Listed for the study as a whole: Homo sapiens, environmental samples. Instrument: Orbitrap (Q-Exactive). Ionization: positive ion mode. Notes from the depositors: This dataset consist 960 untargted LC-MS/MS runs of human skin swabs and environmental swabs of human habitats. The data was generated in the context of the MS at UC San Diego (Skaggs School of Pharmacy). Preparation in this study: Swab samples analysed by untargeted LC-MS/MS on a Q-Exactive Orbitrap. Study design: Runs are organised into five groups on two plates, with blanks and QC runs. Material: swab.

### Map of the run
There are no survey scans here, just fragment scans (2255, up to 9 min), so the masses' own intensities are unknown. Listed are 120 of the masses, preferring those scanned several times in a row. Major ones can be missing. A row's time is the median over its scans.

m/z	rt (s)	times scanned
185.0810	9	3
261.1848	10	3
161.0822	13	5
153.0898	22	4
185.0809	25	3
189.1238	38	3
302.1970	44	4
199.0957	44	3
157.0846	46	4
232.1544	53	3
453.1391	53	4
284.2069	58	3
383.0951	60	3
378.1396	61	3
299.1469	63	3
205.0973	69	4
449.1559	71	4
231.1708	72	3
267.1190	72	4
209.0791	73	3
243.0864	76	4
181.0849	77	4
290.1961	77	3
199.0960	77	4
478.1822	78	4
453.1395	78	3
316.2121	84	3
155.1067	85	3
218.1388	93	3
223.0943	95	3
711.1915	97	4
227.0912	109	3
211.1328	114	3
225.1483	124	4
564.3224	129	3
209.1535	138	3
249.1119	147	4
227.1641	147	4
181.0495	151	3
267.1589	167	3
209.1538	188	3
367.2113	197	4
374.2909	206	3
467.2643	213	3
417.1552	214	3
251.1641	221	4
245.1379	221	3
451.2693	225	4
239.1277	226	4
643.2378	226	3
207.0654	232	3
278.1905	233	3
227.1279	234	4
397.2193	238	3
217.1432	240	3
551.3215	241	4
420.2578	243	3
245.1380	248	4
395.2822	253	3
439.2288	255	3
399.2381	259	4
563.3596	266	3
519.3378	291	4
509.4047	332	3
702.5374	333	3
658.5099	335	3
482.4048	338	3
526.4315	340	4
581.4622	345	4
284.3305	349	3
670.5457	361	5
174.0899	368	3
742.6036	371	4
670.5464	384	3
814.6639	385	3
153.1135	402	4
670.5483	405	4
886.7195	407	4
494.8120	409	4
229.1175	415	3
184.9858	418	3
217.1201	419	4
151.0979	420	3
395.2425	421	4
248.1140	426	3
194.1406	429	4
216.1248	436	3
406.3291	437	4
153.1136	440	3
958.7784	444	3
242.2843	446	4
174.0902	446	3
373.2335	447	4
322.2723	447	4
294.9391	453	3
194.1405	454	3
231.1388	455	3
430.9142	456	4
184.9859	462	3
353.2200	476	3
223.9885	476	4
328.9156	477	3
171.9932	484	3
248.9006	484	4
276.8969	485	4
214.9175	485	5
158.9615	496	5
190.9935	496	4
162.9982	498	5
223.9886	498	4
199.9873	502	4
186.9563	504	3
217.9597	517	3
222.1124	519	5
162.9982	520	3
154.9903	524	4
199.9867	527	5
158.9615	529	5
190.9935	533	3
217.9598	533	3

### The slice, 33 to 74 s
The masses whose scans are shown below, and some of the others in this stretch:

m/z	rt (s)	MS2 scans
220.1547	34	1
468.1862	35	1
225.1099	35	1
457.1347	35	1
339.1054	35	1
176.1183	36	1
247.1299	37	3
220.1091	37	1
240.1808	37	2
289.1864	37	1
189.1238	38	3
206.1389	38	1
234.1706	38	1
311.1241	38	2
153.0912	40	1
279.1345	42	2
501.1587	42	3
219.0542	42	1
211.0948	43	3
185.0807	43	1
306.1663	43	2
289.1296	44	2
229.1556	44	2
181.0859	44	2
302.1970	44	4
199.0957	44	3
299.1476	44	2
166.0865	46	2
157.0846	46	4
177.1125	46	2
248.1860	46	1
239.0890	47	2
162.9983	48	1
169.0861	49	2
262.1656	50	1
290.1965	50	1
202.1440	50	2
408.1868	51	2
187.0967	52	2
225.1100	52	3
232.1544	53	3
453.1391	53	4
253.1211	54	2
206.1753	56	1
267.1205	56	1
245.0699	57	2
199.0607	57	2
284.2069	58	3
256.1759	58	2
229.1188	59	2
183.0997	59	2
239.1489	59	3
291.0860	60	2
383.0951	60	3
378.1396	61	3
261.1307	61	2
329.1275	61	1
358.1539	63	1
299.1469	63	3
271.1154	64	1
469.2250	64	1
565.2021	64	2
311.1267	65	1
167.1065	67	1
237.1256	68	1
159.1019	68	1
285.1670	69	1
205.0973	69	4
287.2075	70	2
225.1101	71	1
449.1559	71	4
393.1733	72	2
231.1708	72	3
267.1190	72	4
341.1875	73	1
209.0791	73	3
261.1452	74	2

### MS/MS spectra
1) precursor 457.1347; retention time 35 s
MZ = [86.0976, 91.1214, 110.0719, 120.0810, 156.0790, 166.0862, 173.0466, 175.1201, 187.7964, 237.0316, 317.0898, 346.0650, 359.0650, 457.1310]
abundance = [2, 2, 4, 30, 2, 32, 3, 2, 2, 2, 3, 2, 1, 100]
By mass alone: 120.0810 C8H10N+, 110.0719 C5H8N3+.

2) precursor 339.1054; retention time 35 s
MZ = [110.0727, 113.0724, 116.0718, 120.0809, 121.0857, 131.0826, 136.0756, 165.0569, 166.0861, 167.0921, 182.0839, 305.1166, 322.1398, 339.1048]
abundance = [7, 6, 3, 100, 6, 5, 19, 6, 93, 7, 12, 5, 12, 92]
By mass alone: 136.0756 C8H10NO+, 120.0809 C8H10N+.

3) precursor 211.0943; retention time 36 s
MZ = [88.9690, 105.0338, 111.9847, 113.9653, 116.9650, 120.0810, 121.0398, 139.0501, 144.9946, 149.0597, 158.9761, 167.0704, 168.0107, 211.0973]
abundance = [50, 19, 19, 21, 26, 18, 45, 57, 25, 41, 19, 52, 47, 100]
By mass alone: 139.0501 C6H7N2O2+, 120.0810 C8H10N+.

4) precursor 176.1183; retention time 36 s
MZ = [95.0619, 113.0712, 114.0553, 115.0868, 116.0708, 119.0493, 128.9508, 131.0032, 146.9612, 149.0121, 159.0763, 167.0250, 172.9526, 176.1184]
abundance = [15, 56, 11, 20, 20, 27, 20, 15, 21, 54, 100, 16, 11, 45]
Best ion formula, uncertain: C10H14N3+. A better scan would help confirm this. Much of the strong signal is not assigned to this ion.

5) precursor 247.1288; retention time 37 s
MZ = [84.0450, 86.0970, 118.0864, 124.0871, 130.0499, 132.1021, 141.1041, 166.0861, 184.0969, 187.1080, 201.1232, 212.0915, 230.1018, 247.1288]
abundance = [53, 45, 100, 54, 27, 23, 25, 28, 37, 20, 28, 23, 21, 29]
Ion C10H19N2O5+, likely [M+H]+ of C10H18N2O5; structure open. Confidence 0.91. Class: Carboxylic acids and derivatives. A better scan would help confirm this.
Candidates for C10H18N2O5 [M+H]+, with the chance of each: 7% gamma-glutamylvaline, CC(C)C(NC(=O)CCC(N)C(=O)O)C(=O)O; 5% 2-amino-5-[[(1S)-1-carboxybutyl]amino]-5-oxopentanoic acid, CCCC(NC(=O)CCC(N)C(=O)O)C(=O)O; 88% not listed
Peaks: 84.0450 C4H6NO+ loss of C6H13NO4; 86.0970 C5H12N+ loss of C5H7NO5; 118.0864 C5H12NO2+ loss of C5H7NO3; 130.0499 C5H8NO3+ loss of C5H11NO2; 132.1021 C6H14NO2+ loss of C4H5NO3; 166.0861 C9H12NO2+; 184.0969 C9H14NO3+ loss of CH5NO2; 187.1080 C8H15N2O3+ loss of C2H4O2; 201.1232 C9H17N2O3+ loss of CH2O2; 212.0915 C10H14NO4+ loss of H2O + NH3; 230.1018 C10H16NO5+ loss of NH3; 247.1288 precursor

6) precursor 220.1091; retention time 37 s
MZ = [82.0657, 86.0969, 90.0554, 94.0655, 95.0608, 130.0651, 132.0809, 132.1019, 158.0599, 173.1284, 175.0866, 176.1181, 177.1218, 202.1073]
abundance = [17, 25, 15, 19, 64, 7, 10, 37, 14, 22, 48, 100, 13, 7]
Ion C11H14N3O2+, likely [M+H]+ of C11H13N3O2; structure open. Confidence 0.78.
Peaks: 82.0657 C5H8N+ loss of C6H6N2O2; 90.0554 C3H8NO2+ loss of C8H6N2; 94.0655 C6H8N+ loss of C5H6N2O2; 95.0608 C5H7N2+ loss of C6H7NO2; 130.0651 C9H8N+ loss of C2H6N2O2; 132.0809 C9H10N+ loss of C2H4N2O2; 158.0599 C10H8NO+ loss of CH6N2O; 175.0866 C10H11N2O+ loss of CH3NO; 176.1181 C10H14N3+ loss of CO2

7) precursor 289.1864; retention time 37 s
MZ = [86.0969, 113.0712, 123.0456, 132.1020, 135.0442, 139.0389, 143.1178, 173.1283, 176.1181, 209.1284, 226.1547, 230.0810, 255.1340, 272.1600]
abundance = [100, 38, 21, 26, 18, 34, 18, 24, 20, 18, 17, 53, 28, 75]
Best ion formula, uncertain: C12H25N4O4+. Confidence 0.51.
Peaks: 86.0969 C5H12N+; 113.0712 C5H9N2O+ loss of C7H16N2O3; 132.1020 C6H14NO2+ loss of C6H11N3O2; 135.0442 C8H7O2+; 139.0389 C7H7O3+; 143.1178 C7H15N2O+ loss of C5H10N2O3; 173.1283 C8H17N2O2+ loss of C4H8N2O2; 176.1181 C10H14N3+; 209.1284 C11H17N2O2+; 226.1547 C11H20N3O2+ loss of CH5NO2; 272.1600 C12H22N3O4+ loss of NH3

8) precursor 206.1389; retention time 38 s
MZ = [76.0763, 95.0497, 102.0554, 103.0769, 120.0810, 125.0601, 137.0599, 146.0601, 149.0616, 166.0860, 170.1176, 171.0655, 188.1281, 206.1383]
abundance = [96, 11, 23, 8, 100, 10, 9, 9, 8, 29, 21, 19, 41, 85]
Likely Dexpanthenol, CC(C)(CO)C(O)C(=O)NCCCO or a close isomer (C9H19NO4, [M+H]+). Confidence 0.78.
Candidates for C9H19NO4 [M+H]+, with the chance of each: 41% Dexpanthenol, CC(C)(CO)C(O)C(=O)NCCCO; 6% 2,2-dihydroxy-N-(3-hydroxypropyl)-3,3-dimethylbutanamide, CC(C)(C)C(O)(O)C(=O)NCCCO; 4% 2,4-dihydroxy-2-(3-hydroxypropylamino)-3,3-dimethylbutanal, CC(C)(CO)C(O)(C=O)NCCCO; 49% not listed
Peaks: 76.0763 C3H10NO+ loss of C6H10O3; 95.0497 C6H7O+; 102.0554 C4H8NO2+ loss of C5H12O2; 120.0810 C8H10N+; 125.0601 C7H9O2+; 170.1176 C9H16NO2+ loss of 2 H2O; 188.1281 C9H18NO3+ loss of H2O; 206.1383 precursor

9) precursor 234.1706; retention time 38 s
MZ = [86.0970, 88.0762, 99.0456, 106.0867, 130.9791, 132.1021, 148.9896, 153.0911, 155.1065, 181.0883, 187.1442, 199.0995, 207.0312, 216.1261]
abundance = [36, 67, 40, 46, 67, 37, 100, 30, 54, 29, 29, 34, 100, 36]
Best ion formula, uncertain: C11H24NO4+. A better scan would help confirm this. Much of the strong signal is not assigned to this ion.

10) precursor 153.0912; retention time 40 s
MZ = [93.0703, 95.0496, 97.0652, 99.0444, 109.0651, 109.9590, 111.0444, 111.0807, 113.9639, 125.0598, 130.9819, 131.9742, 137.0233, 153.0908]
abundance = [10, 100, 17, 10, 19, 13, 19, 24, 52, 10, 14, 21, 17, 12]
Ion C9H13O2+, likely [M+H]+ of C9H12O2; structure open. Confidence 0.70.
Peaks: 93.0703 C7H9+ loss of C2H4O2; 95.0496 C6H7O+ loss of C3H6O; 97.0652 C6H9O+ loss of C3H4O; 99.0444 C5H7O2+ loss of C4H6; 109.0651 C7H9O+ loss of C2H4O; 111.0444 C6H7O2+ loss of C3H6; 111.0807 C7H11O+ loss of C2H2O; 125.0598 C7H9O2+ loss of C2H4; 153.0908 precursor

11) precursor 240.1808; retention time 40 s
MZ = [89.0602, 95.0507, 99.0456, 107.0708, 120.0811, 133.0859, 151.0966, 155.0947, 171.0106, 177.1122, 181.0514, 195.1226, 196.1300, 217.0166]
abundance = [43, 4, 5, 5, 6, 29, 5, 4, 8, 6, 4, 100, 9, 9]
[M+NH4]+ of C10H22O5, probably 3,6,9,12-Tetraoxatetradecan-1-ol, CCOCCOCCOCCOCCO. Confidence 0.70.
Candidates for C10H22O5 [M+NH4]+, with the chance of each: 70% 3,6,9,12-Tetraoxatetradecan-1-ol, CCOCCOCCOCCOCCO; 30% not listed
Peaks: 89.0602 C4H9O2+; 107.0708 C4H11O3+ (*OCCOCCO); 151.0966 C6H15O4+ (*OCCOCCOCCO); 177.1122 C8H17O4+; 195.1226 C8H19O5+ loss of C2H7N

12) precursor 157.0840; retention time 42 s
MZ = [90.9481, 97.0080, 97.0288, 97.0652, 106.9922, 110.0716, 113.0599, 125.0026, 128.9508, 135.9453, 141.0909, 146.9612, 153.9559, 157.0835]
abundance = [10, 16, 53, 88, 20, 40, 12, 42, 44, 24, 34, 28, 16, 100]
Best ion formula, uncertain: C6H14NaO3+. The call may need more than this one scan. Much of the strong signal is not assigned to this ion.

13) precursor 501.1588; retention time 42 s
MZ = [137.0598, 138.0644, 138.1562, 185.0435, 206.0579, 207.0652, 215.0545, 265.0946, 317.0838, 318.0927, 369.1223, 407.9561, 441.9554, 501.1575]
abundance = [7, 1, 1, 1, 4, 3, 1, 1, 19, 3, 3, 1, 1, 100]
Tentatively COc1cc(OC)c(OC2OC(COC3OCC(O)(CO)C3O)C(O)C(O)C2O)c(OC)c1 or a related isomer (C20H30O13, [M+Na]+). Confidence 0.51. Class: Organooxygen compounds.
Peaks: 137.0598 C8H9O2+; 206.0579 C11H10O4+•; 207.0652 C11H11O4+; 215.0545 C9H11O6+; 317.0838 C11H18NaO9+ loss of C9H12O4; 501.1575 precursor

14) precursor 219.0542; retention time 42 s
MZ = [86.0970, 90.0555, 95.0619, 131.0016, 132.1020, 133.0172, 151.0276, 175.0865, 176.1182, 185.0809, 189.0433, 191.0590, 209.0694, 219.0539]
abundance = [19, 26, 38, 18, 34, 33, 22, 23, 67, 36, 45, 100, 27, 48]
Probably not a sample metabolite as such: iron adduct ion, FeC5H15N4O2+. A better scan would help confirm this. Confidence 0.87.

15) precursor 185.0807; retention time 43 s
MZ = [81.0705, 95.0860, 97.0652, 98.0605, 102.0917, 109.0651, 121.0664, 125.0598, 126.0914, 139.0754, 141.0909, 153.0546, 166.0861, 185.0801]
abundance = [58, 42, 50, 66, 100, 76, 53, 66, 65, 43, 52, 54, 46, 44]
Ion C9H13O4+, likely [M+H]+ of C9H12O4; structure open. Confidence 0.79.
Candidates for C9H12O4 [M+H]+, with the chance of each: 15% Vanylglycol, COc1cc(C(O)CO)ccc1O; 85% not listed
Peaks: 81.0705 C6H9+ loss of C3H4O4; 95.0860 C7H11+ loss of C2H2O4; 97.0652 C6H9O+ loss of C3H4O3; 109.0651 C7H9O+ loss of C2H4O3; 125.0598 C7H9O2+ loss of C2H4O2; 139.0754 C8H11O2+ loss of CH2O2; 141.0909 C8H13O2+ loss of CO2; 153.0546 C8H9O3+ loss of CH4O; 185.0801 precursor

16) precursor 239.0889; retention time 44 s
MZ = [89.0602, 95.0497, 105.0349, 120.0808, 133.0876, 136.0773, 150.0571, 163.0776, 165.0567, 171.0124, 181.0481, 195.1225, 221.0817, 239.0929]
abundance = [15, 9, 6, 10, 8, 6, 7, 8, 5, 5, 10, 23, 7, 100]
By mass alone: 120.0808 C8H10N+, 95.0497 C6H7O+, 89.0602 C4H9O2+.

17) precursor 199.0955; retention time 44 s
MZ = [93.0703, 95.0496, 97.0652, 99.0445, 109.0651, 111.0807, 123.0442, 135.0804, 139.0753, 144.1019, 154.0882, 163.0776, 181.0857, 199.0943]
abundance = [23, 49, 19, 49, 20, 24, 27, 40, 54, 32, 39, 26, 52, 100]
Neutral losses: H2O to 181.0857, C2H4O2 to 139.0753, CH2O2 + H2O to 135.0804. By mass alone: 135.0804 C9H11O+, 123.0442 C7H7O2+, 111.0807 C7H11O+, 109.0651 C7H9O+, 99.0445 C5H7O2+, 97.0652 C6H9O+, 95.0496 C6H7O+, 93.0703 C7H9+.

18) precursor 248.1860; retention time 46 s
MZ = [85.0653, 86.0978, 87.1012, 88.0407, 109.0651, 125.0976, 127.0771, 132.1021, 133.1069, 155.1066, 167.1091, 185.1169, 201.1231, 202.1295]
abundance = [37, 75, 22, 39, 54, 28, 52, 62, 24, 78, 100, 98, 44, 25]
Best ion formula, uncertain: C12H26NO4+. A better scan would help confirm this.

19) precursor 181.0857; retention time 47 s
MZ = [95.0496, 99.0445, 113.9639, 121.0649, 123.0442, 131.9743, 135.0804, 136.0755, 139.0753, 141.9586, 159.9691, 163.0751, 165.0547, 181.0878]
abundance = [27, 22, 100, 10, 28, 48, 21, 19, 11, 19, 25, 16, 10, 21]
Best ion formula, uncertain: C10H13O3+. Much of the strong signal is not assigned to this ion.

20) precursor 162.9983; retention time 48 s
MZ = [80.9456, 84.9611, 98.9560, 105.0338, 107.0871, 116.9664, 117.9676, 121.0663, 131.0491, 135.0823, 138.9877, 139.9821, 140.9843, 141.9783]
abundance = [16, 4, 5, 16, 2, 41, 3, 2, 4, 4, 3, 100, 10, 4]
Reads as inorganic or metal-containing ion. Confidence 0.80.

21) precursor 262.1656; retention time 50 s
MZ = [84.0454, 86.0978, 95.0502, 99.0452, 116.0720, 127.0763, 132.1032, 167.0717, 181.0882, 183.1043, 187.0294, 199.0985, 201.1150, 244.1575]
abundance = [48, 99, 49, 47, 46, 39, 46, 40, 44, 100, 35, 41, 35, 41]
Best ion formula, uncertain: C12H24NO5+. A better scan would help confirm this.

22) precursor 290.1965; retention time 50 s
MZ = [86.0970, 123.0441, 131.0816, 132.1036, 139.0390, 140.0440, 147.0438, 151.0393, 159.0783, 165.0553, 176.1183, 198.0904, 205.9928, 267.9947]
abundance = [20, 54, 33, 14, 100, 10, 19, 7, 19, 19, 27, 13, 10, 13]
By mass alone: 86.0970 C5H12N+.

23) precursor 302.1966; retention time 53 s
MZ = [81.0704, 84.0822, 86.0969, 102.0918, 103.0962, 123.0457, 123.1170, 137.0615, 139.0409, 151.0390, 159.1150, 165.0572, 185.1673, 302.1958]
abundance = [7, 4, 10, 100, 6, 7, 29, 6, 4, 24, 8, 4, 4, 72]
[M+H]+ of C15H27NO5, probably CC1(C)CC(OC(=O)CCC(=O)O)CC(C)(C)N1CCO. Confidence 0.71.
Candidates for C15H27NO5 [M+H]+, with the chance of each: 71% CC1(C)CC(OC(=O)CCC(=O)O)CC(C)(C)N1CCO; 29% not listed
Peaks: 81.0704 C6H9+; 86.0969 C5H12N+; 102.0918 C5H12NO+; 123.1170 C9H15+ loss of C6H13NO5; 151.0390 C8H7O3+; 302.1958 precursor

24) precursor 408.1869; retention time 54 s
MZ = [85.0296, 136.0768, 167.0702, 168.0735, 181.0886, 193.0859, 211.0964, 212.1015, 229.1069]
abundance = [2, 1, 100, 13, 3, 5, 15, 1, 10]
Tentatively COc1cc(CC(O)CO)cc(OC)c1OC1OC(CO)C(O)C(O)C1O or a related isomer (C17H26O10, [M+NH4]+). Confidence 0.53.
Peaks: 167.0702 C9H11O3+; 193.0859 C11H13O3+; 211.0964 C11H15O4+ loss of C6H15NO6; 229.1069 C11H17O5+ loss of C6H13NO5

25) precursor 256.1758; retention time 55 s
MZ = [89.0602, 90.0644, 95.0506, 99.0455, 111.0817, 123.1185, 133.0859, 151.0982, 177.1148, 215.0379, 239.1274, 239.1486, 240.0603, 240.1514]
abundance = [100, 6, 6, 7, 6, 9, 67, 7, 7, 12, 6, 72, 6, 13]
Best ion formula, uncertain: C10H26NO6+. A better scan would help confirm this. Confidence 0.81.
Candidates for C10H22O6 [M+NH4]+, with the chance of each: 14% pentaethylene glycol, OCCOCCOCCOCCOCCO; 86% not listed
Peaks: 89.0602 C4H9O2+; 133.0859 C6H13O3+; 239.1486 C10H23O6+ loss of NH3

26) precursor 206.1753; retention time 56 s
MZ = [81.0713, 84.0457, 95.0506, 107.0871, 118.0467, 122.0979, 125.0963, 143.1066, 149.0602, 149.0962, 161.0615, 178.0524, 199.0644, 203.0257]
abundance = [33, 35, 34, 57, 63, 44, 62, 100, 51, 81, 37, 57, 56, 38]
Ion C10H24NO3+, likely [M+NH4]+ of C10H20O3; structure open. Much of the strong signal is not assigned to this ion.

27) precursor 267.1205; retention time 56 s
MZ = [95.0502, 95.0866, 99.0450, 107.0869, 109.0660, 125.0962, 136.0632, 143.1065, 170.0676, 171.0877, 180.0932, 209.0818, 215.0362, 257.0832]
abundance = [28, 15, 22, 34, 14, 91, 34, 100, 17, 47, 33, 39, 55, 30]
By mass alone: 171.0877 C6H11N4O2+, 143.1065 C8H15O2+, 125.0962 C8H13O+.

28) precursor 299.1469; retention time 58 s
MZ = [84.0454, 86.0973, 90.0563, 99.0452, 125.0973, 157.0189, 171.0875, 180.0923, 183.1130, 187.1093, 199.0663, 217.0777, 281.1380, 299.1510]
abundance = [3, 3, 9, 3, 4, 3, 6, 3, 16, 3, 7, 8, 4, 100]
Neutral losses: H2O to 281.1380. By mass alone: 171.0875 C6H11N4O2+.

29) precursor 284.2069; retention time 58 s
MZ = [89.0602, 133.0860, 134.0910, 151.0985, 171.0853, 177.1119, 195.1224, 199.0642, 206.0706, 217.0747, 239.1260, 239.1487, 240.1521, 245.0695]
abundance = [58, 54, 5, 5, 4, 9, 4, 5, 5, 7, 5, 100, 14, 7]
Ion C12H30NO6+, likely [M+NH4]+ of C12H26O6; structure open. A better scan would help confirm this. Confidence 0.79.
Peaks: 89.0602 C4H9O2+; 133.0860 C6H13O3+; 195.1224 C8H19O5+ loss of C4H11NO; 239.1487 C10H23O6+ loss of C2H7N

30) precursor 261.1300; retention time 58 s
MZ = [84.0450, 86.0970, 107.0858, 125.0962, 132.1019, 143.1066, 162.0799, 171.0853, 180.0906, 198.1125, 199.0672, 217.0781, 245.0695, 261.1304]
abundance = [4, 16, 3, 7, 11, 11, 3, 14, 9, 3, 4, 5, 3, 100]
By mass alone: 125.0962 C8H13O+, 107.0858 C8H11+.

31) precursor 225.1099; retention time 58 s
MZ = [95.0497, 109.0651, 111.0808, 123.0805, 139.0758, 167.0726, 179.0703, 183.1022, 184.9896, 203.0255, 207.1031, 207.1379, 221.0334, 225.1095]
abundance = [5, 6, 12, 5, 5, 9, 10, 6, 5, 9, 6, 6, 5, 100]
By mass alone: 111.0808 C7H11O+.

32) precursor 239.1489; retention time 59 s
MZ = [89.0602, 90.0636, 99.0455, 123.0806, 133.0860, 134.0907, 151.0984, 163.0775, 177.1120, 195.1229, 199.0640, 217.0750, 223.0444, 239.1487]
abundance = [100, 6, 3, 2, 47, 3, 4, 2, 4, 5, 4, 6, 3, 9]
[M+H]+ of C10H22O6, probably pentaethylene glycol, OCCOCCOCCOCCOCCO. Confidence 0.87. Class: Organooxygen compounds.
Candidates for C10H22O6 [M+H]+, with the chance of each: 87% pentaethylene glycol, OCCOCCOCCOCCOCCO; 13% not listed
Peaks: 89.0602 C4H9O2+ (*CCOCCO); 133.0860 C6H13O3+ (*CCOCCOCCO); 195.1229 C8H19O5+ loss of C2H4O; 239.1487 precursor

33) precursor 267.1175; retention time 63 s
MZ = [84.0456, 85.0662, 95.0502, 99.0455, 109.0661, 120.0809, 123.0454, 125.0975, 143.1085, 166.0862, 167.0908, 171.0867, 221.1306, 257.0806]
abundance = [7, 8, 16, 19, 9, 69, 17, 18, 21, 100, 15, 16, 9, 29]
By mass alone: 120.0809 C8H10N+.

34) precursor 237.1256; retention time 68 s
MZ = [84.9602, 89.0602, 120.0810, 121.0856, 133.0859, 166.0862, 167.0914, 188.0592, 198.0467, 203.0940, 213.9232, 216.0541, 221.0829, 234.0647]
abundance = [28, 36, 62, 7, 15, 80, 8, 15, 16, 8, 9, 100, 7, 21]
By mass alone: 133.0859 C6H13O3+, 89.0602 C4H9O2+.

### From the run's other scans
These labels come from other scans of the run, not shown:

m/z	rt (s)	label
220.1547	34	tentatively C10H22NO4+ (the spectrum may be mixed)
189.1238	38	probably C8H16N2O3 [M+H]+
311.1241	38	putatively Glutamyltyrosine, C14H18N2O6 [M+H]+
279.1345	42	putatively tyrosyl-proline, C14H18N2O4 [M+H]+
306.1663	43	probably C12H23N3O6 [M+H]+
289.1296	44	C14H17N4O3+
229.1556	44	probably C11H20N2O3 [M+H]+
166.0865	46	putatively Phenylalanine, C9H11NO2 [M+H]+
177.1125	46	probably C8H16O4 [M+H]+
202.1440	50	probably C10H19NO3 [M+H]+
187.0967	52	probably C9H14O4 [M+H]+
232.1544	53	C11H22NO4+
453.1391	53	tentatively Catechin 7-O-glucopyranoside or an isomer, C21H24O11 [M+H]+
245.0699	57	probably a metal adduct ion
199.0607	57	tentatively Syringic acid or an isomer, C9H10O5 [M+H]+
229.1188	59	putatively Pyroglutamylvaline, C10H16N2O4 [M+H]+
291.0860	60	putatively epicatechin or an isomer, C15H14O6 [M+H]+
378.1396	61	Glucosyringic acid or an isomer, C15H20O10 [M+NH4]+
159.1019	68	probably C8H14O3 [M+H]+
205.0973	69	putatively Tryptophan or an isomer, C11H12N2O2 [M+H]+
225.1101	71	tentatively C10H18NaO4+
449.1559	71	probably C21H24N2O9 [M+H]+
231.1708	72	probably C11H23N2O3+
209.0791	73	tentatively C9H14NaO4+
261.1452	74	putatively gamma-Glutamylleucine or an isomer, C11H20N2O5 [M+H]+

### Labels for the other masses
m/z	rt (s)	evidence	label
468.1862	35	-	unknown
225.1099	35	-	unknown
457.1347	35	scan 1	unknown
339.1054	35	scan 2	unknown
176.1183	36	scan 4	tentatively C10H14N3+ (the spectrum may be mixed)
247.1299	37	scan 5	probably C10H18N2O5 [M+H]+
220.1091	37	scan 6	probably C11H13N3O2 [M+H]+
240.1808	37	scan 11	likely 3,6,9,12-Tetraoxatetradecan-1-ol, C10H22O5 [M+NH4]+, usually a lab contaminant
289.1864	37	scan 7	tentatively C12H25N4O4+
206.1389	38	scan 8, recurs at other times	likely Dexpanthenol or an isomer, C9H19NO4 [M+H]+ (perhaps background, or a peak's tail)
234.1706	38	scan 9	tentatively C11H24NO4+ (the spectrum may be mixed)
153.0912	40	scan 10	probably C9H12O2 [M+H]+
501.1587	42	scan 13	tentatively COc1cc(OC)c(OC2OC(COC3OCC(O)(CO)C3O)C(O)C(O)C2O)c(OC)c1 or an isomer, C20H30O13 [M+Na]+
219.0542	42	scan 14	probably an iron adduct ion
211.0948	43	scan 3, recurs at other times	unknown (perhaps background, or a peak's tail)
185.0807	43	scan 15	probably C9H12O4 [M+H]+
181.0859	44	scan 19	tentatively C10H13O3+ (the spectrum may be mixed)
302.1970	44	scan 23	likely CC1(C)CC(OC(=O)CCC(=O)O)CC(C)(C)N1CCO, C15H27NO5 [M+H]+, usually a lab contaminant
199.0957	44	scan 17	unknown
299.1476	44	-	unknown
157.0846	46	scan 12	tentatively C6H14NaO3+ (the spectrum may be mixed)
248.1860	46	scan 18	tentatively C12H26NO4+
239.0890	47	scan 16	unknown
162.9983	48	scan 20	probably an inorganic or metal-containing ion
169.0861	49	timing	probably [M+H-H2O]+ of the molecule that gives 187.0967 (C9H14O4)
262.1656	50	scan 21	tentatively C12H24NO5+
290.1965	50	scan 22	unknown
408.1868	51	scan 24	tentatively COc1cc(CC(O)CO)cc(OC)c1OC1OC(CO)C(O)C(O)C1O or an isomer, C17H26O10 [M+NH4]+
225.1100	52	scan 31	unknown
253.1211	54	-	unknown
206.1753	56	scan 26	probably C10H20O3 [M+NH4]+ (the spectrum may be mixed)
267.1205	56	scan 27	unknown
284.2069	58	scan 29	probably C12H26O6 [M+NH4]+
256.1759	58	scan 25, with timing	probably [M+NH4]+ of the molecule that gives 239.1489 (likely pentaethylene glycol), usually a lab contaminant
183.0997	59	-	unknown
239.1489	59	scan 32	likely pentaethylene glycol, C10H22O6 [M+H]+, usually a lab contaminant
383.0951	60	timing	probably [M+Na]+ of the molecule that gives 378.1396 (Glucosyringic acid or an isomer)
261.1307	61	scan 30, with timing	probably [M+Na]+ of the molecule that gives 239.1489 (likely pentaethylene glycol), usually a lab contaminant
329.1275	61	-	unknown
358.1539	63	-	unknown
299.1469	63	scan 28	unknown
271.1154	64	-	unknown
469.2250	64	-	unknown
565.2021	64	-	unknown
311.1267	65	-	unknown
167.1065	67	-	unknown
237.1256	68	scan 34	unknown
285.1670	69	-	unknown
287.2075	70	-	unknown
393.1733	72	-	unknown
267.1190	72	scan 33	unknown
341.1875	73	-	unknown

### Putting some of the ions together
- At 52 s, 2 masses probably come from one molecule, C9H14O4: 187.0967 [M+H]+ and 169.0861 [M+H-H2O]+.
- At 59 s, 3 masses probably come from one molecule, likely pentaethylene glycol (C10H22O6), usually a lab contaminant: 239.1489 [M+H]+, 261.1307 [M+Na]+ and 256.1759 [M+NH4]+.
- At 61 s, 2 masses probably come from one molecule, Glucosyringic acid or an isomer (C15H20O10): 378.1396 [M+NH4]+ and 383.0951 [M+Na]+.